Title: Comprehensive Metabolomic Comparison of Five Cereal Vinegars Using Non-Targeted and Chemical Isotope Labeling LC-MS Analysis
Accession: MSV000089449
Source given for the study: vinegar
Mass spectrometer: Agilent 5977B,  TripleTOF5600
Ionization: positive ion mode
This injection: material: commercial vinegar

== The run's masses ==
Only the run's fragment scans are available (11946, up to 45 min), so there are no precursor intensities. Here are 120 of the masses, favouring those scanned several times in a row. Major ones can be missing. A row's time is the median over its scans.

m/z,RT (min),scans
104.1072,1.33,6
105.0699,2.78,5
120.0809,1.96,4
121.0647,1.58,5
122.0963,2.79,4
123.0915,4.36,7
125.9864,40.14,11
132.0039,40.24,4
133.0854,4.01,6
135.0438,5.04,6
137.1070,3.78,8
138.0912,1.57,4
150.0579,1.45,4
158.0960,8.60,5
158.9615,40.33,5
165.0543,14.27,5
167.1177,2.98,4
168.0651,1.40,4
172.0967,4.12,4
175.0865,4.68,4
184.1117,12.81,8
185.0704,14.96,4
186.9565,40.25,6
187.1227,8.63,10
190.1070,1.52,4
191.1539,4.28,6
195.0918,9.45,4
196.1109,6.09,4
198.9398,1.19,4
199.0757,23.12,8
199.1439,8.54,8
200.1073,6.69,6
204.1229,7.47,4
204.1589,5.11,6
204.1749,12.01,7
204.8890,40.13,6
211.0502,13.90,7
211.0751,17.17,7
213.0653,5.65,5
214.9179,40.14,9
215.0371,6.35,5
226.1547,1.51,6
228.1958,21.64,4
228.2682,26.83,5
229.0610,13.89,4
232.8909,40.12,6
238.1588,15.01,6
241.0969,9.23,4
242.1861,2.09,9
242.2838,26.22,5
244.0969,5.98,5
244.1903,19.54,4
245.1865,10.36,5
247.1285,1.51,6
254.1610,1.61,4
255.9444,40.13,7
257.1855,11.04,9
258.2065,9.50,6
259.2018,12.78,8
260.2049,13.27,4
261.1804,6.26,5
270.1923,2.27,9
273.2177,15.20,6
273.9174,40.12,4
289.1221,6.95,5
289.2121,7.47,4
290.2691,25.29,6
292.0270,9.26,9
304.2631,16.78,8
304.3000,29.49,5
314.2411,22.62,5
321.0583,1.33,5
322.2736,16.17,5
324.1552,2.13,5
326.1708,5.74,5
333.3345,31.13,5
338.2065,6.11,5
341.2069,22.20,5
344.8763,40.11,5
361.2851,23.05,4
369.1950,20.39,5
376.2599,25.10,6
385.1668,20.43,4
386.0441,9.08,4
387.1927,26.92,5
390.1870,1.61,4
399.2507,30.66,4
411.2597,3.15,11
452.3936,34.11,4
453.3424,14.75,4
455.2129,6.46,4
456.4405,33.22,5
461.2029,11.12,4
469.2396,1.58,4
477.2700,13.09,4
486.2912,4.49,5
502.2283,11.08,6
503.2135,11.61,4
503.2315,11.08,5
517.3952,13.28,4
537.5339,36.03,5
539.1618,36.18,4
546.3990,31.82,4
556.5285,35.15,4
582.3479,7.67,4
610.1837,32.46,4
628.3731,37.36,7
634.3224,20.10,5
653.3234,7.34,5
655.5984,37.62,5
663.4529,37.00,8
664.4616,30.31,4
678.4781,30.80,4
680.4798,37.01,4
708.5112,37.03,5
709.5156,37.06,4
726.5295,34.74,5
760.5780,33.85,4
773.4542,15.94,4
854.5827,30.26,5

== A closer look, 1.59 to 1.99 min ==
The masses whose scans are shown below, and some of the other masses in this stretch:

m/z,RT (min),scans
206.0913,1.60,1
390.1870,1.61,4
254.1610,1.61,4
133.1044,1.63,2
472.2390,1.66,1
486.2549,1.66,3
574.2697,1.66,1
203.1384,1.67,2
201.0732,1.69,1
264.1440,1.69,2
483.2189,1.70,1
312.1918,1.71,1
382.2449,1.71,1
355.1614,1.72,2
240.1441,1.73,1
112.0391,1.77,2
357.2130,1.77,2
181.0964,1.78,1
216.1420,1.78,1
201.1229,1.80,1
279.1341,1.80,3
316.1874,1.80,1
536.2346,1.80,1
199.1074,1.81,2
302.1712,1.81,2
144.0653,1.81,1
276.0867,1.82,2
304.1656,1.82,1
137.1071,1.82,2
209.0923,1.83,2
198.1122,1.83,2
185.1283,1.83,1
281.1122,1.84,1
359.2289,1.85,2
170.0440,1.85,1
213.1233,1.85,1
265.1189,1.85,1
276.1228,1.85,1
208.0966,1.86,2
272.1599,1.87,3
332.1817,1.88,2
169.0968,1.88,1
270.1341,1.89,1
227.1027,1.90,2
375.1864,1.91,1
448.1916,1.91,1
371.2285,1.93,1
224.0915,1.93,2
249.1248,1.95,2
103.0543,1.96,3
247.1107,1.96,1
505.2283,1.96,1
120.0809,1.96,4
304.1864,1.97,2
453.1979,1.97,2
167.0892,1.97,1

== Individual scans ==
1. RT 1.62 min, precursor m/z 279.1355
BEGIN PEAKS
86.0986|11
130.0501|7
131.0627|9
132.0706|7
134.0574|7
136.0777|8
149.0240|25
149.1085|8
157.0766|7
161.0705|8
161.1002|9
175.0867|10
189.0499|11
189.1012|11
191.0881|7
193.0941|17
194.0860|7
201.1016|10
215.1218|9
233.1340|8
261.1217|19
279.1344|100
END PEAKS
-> Mass differences fit CH2O2 + H2O to 215.1218. Best ion formula, uncertain: C14H19N2O4+. This spectrum alone may not be enough to confirm it.

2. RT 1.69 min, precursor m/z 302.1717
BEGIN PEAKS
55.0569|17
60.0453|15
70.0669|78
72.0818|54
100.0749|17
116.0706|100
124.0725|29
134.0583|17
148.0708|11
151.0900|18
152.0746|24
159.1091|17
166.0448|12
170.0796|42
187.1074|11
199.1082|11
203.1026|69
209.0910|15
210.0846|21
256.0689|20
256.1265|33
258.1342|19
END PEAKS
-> [M+H]+ of C13H23N3O5; a weak lead is Ser-Pro-Val, CC(C)C(NC(=O)C1CCCN1C(=O)C(N)CO)C(=O)O or something close to it. This scan alone may not settle the call. Estimated probability 0.53.

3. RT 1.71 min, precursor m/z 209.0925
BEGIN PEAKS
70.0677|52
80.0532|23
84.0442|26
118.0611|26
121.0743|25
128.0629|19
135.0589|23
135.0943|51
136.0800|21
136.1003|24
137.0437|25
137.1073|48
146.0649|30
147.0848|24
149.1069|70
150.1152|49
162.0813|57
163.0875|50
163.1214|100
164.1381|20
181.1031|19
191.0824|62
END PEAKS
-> Mass differences fit H2O to 191.0824, CH2O2 to 163.0875. Best ion formula, uncertain: C10H13N2O3+. This spectrum alone may not be enough to confirm it.

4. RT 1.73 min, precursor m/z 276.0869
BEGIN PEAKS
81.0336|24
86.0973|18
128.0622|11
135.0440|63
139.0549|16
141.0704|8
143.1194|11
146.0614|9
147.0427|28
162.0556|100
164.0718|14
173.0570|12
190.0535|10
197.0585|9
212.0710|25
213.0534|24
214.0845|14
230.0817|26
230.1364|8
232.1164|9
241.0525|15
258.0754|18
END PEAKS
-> Ion C14H14NO5+, likely [M+H]+ of C14H13NO5; structure open. Estimated probability 0.91.

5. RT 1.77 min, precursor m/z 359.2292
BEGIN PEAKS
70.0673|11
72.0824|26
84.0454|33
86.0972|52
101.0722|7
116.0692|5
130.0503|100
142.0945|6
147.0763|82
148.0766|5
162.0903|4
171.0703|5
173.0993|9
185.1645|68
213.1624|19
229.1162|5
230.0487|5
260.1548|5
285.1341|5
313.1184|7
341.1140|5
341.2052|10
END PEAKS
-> Ion C16H31N4O5+, likely [M+H]+ of C16H30N4O5; structure open. Estimated probability 0.96. Likely class: Polypeptides.
Ranked candidates for C16H30N4O5 [M+H]+: Val-Leu-Gln, CC(C)CC(NC(=O)C(N)C(C)C)C(=O)NC(CCC(N)=O)C(=O)O 0.21; Val-Ile-Gln, CCC(C)C(NC(=O)C(N)C(C)C)C(=O)NC(CCC(N)=O)C(=O)O 0.12; not listed 0.67

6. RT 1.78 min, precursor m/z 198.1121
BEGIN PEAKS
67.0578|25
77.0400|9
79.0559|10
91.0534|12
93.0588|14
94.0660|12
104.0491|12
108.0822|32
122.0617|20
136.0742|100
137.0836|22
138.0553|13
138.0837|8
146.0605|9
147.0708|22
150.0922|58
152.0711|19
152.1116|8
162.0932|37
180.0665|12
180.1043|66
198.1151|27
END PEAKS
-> Mass differences fit C2H6O to 152.0711. Ion C10H16NO3+, likely [M+H]+ of C10H15NO3; structure open.

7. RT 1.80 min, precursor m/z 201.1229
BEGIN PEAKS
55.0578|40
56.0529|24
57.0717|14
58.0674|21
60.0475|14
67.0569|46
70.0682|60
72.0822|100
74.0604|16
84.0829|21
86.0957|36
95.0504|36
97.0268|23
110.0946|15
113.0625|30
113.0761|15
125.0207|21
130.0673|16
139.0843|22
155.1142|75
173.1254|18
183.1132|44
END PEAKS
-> Mass differences fit H2O to 183.1132. Ion C9H17N2O3+, likely [M+H]+ of C9H16N2O3; structure open.

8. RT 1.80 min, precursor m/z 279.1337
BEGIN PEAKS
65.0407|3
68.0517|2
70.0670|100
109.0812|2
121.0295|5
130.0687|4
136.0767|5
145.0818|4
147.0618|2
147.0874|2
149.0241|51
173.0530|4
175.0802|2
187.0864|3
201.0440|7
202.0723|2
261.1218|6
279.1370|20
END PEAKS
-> Composition C14H19N2O4+; not identified further. This scan alone may not settle the call. Much of the strong signal is not assigned to this ion.

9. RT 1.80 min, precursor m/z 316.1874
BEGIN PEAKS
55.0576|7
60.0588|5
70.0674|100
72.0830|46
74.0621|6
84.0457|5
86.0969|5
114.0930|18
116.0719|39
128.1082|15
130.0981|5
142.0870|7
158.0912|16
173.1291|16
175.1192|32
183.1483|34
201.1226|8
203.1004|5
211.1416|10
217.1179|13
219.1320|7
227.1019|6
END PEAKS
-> Small ions: 128.1082 C7H14NO+, 116.0719 C5H10NO2+, 86.0969 C5H12N+, 84.0457 C4H6NO+. No confident formula. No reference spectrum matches.

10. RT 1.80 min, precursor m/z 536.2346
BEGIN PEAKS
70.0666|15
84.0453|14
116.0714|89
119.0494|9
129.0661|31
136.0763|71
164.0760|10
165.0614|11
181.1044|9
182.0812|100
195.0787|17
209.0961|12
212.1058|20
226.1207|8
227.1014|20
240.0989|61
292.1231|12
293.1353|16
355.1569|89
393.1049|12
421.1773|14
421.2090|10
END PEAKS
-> Ion C24H34N5O9+, likely [M+H]+ of C24H33N5O9; structure open. Estimated probability 0.97.

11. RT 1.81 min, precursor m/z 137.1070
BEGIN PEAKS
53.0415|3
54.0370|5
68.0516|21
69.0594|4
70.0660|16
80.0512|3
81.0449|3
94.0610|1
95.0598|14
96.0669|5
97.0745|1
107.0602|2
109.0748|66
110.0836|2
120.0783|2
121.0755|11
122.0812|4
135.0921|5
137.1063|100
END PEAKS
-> Mass differences fit C3H6 to 95.0598. Ion C8H13N2+, likely [M+H]+ of C8H12N2; structure open.

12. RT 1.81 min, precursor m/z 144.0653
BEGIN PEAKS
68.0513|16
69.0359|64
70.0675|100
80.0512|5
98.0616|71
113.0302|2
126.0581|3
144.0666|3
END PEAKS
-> Best ion formula, uncertain: C6H10NO3+. This ion alone may not settle the call. Much of the strong signal is not assigned to this ion.

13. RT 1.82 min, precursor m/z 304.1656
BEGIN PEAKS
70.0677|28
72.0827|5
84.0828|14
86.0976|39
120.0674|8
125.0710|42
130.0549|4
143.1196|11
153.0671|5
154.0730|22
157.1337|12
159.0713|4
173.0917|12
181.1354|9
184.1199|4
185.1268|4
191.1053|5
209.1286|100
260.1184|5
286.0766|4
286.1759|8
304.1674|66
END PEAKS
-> Best ion formula, uncertain: C16H22N3O3+. Estimated probability 0.65.

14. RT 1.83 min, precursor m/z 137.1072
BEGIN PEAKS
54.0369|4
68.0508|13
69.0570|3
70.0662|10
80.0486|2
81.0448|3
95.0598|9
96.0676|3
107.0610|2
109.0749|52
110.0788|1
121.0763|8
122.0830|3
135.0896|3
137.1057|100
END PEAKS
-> Mass differences fit C3H6 to 95.0598. Small ions: 121.0763 C7H9N2+, 81.0448 C4H5N2+, 70.0662 C4H8N+, 68.0508 C4H6N+. Often a marker: 70.0662 (proline immonium); isomers are possible. No confident formula. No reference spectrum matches.

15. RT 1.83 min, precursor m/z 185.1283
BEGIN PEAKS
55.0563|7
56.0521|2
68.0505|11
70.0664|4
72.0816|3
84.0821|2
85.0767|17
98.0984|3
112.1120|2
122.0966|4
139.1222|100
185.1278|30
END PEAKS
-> Ion C9H17N2O2+, likely [M+H]+ of C9H16N2O2; structure open. Estimated probability 0.99. Likely class: Carboxylic acids and derivatives.
Ranked candidates for C9H16N2O2 [M+H]+: 2-(3-cyanopropylamino)-3-methylbutanoic acid, CC(C)C(NCCCC#N)C(=O)O 0.46; not listed 0.54

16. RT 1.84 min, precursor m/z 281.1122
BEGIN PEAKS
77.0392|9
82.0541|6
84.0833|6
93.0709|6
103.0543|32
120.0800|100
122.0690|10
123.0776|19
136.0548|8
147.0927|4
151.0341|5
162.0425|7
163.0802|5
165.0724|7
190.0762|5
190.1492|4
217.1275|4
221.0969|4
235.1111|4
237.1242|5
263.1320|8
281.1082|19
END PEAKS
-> Ion C13H17N2O5+, likely [M+H]+ of C13H16N2O5; structure open. Estimated probability 0.95. Likely class: Carboxylic acids and derivatives.
Ranked candidates for C13H16N2O5 [M+H]+: H-phe-asp-oh, NC(Cc1ccccc1)C(=O)NC(CC(=O)O)C(=O)O 0.38; Asp-Phe, NC(CC(=O)O)C(=O)NC(Cc1ccccc1)C(=O)O 0.15; not listed 0.47

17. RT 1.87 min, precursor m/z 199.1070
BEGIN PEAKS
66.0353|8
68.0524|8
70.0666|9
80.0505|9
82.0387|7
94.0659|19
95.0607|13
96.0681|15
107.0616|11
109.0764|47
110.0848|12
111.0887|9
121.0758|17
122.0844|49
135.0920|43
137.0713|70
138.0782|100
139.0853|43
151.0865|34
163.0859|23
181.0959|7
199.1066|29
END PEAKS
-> Composition C9H15N2O3+; not identified further. Estimated probability 1.00. Likely class: Diazines.

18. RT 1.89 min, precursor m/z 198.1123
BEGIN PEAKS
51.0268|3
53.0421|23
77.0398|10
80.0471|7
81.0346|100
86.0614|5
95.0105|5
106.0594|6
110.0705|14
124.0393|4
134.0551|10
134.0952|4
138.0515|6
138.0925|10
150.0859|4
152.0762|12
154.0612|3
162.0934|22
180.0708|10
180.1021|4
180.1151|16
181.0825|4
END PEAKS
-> Composition C10H16NO3+; not identified further. Estimated probability 0.97.

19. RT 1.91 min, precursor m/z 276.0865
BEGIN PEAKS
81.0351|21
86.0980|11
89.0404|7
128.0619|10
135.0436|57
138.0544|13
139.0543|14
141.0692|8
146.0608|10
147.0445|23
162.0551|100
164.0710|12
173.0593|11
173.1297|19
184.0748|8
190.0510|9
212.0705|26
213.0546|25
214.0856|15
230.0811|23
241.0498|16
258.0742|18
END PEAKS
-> Ion C14H14NO5+, likely [M+H]+ of C14H13NO5; structure open. Estimated probability 0.92.

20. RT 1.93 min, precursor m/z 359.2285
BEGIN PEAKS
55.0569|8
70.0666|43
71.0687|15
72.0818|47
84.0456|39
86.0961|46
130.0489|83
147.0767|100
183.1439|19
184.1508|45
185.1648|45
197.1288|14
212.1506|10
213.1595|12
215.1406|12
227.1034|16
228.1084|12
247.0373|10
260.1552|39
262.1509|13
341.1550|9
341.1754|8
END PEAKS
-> [M+H]+ of C16H30N4O5; a weak lead is Leu-Val-Gln, CC(C)CC(N)C(=O)NC(C(=O)NC(CCC(N)=O)C(=O)O)C(C)C or something close to it. Estimated probability 0.51.

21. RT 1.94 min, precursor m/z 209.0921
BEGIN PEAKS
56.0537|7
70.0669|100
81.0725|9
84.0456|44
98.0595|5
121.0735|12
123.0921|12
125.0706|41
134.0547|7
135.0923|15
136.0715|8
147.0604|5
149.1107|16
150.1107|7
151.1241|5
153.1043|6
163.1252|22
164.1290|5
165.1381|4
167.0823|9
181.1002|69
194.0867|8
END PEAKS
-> Mass differences fit C2H2O3 to 135.0923, C3H2O3 to 123.0921. Ion C10H13N2O3+, likely [M+H]+ of C10H12N2O3; structure open.

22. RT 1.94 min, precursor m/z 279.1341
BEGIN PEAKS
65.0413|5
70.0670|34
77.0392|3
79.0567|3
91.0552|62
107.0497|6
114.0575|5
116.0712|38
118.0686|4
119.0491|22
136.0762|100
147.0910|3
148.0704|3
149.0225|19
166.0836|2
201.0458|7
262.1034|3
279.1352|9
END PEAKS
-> C14H18N2O4, [M+H]+: tyrosyl-proline or an isomer (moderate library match). C1CCN(C(=O)C(N)Cc2ccc(O)cc2)C1C(=O)O. Compound class: Carboxylic acids and derivatives.

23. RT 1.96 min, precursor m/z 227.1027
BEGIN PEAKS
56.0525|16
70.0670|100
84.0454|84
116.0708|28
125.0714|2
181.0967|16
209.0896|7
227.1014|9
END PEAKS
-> Neutral formula C10H14N2O4 ([M+H]+); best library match PyroGlu-Pro, SMILES O=C1CCC(C(=O)N2CCCC2C(=O)O)N1. Stereochemistry is not determined. Belongs to Organic acids and derivatives / Carboxylic acids and derivatives.

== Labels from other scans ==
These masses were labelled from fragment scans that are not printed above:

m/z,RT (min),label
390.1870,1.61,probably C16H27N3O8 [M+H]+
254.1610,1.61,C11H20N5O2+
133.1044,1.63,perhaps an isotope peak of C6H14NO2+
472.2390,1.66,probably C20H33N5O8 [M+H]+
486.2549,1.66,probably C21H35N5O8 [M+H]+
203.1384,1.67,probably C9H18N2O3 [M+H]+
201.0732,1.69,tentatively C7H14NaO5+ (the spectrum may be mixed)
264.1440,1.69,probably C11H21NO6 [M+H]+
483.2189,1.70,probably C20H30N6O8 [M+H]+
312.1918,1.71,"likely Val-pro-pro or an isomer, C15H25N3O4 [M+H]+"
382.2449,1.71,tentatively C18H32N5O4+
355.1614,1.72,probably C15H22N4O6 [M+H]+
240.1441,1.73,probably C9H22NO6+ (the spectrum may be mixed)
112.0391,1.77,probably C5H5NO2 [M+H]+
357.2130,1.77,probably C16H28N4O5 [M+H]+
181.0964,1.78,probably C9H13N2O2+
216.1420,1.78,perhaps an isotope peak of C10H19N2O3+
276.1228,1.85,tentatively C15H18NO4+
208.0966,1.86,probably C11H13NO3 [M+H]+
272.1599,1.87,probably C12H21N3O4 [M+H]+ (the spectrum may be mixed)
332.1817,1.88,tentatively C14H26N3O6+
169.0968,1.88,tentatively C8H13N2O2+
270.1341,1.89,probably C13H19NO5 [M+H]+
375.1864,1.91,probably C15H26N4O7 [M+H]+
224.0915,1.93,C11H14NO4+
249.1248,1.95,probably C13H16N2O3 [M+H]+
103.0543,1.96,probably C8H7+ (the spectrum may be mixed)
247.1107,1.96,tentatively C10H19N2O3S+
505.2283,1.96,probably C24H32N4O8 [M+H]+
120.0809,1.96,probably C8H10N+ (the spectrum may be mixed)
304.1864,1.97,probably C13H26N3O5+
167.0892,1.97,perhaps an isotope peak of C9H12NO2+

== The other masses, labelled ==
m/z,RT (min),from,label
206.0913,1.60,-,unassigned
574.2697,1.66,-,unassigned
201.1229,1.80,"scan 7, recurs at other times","probably C9H16N2O3 [M+H]+ (perhaps background, or a peak's tail)"
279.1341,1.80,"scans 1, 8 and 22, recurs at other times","tentatively tyrosyl-proline or an isomer, C14H18N2O4 [M+H]+ (perhaps background, or a peak's tail)"
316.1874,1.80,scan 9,unassigned
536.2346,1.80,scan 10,probably C24H33N5O9 [M+H]+
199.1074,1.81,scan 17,C9H15N2O3+
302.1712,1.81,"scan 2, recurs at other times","tentatively Ser-Pro-Val or an isomer, C13H23N3O5 [M+H]+ (perhaps background, or a peak's tail)"
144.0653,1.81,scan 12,tentatively C6H10NO3+ (the spectrum may be mixed)
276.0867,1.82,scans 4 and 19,probably C14H13NO5 [M+H]+
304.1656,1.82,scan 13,tentatively C16H22N3O3+
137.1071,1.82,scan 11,probably C8H12N2 [M+H]+
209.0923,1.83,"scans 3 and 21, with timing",probably [M+H-H2O]+ of the molecule that gives 227.1027 (putatively PyroGlu-Pro)
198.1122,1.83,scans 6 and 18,probably C10H15NO3 [M+H]+
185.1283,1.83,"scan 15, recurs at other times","probably C9H16N2O2 [M+H]+ (perhaps background, or a peak's tail)"
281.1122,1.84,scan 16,probably C13H16N2O5 [M+H]+
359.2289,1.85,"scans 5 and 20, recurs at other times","tentatively Leu-Val-Gln or an isomer, C16H30N4O5 [M+H]+ (perhaps background, or a peak's tail)"
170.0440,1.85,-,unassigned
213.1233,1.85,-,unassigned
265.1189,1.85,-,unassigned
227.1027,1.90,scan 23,"putatively PyroGlu-Pro, C10H14N2O4 [M+H]+"
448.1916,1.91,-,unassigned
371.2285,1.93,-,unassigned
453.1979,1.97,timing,probably [2M+H]+ of the molecule that gives 227.1027 (putatively PyroGlu-Pro)

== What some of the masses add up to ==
- At 1.90 min, 3 masses probably come from one molecule, putatively PyroGlu-Pro (C10H14N2O4): 227.1027 [M+H]+, 209.0923 [M+H-H2O]+ and 453.1979 [2M+H]+.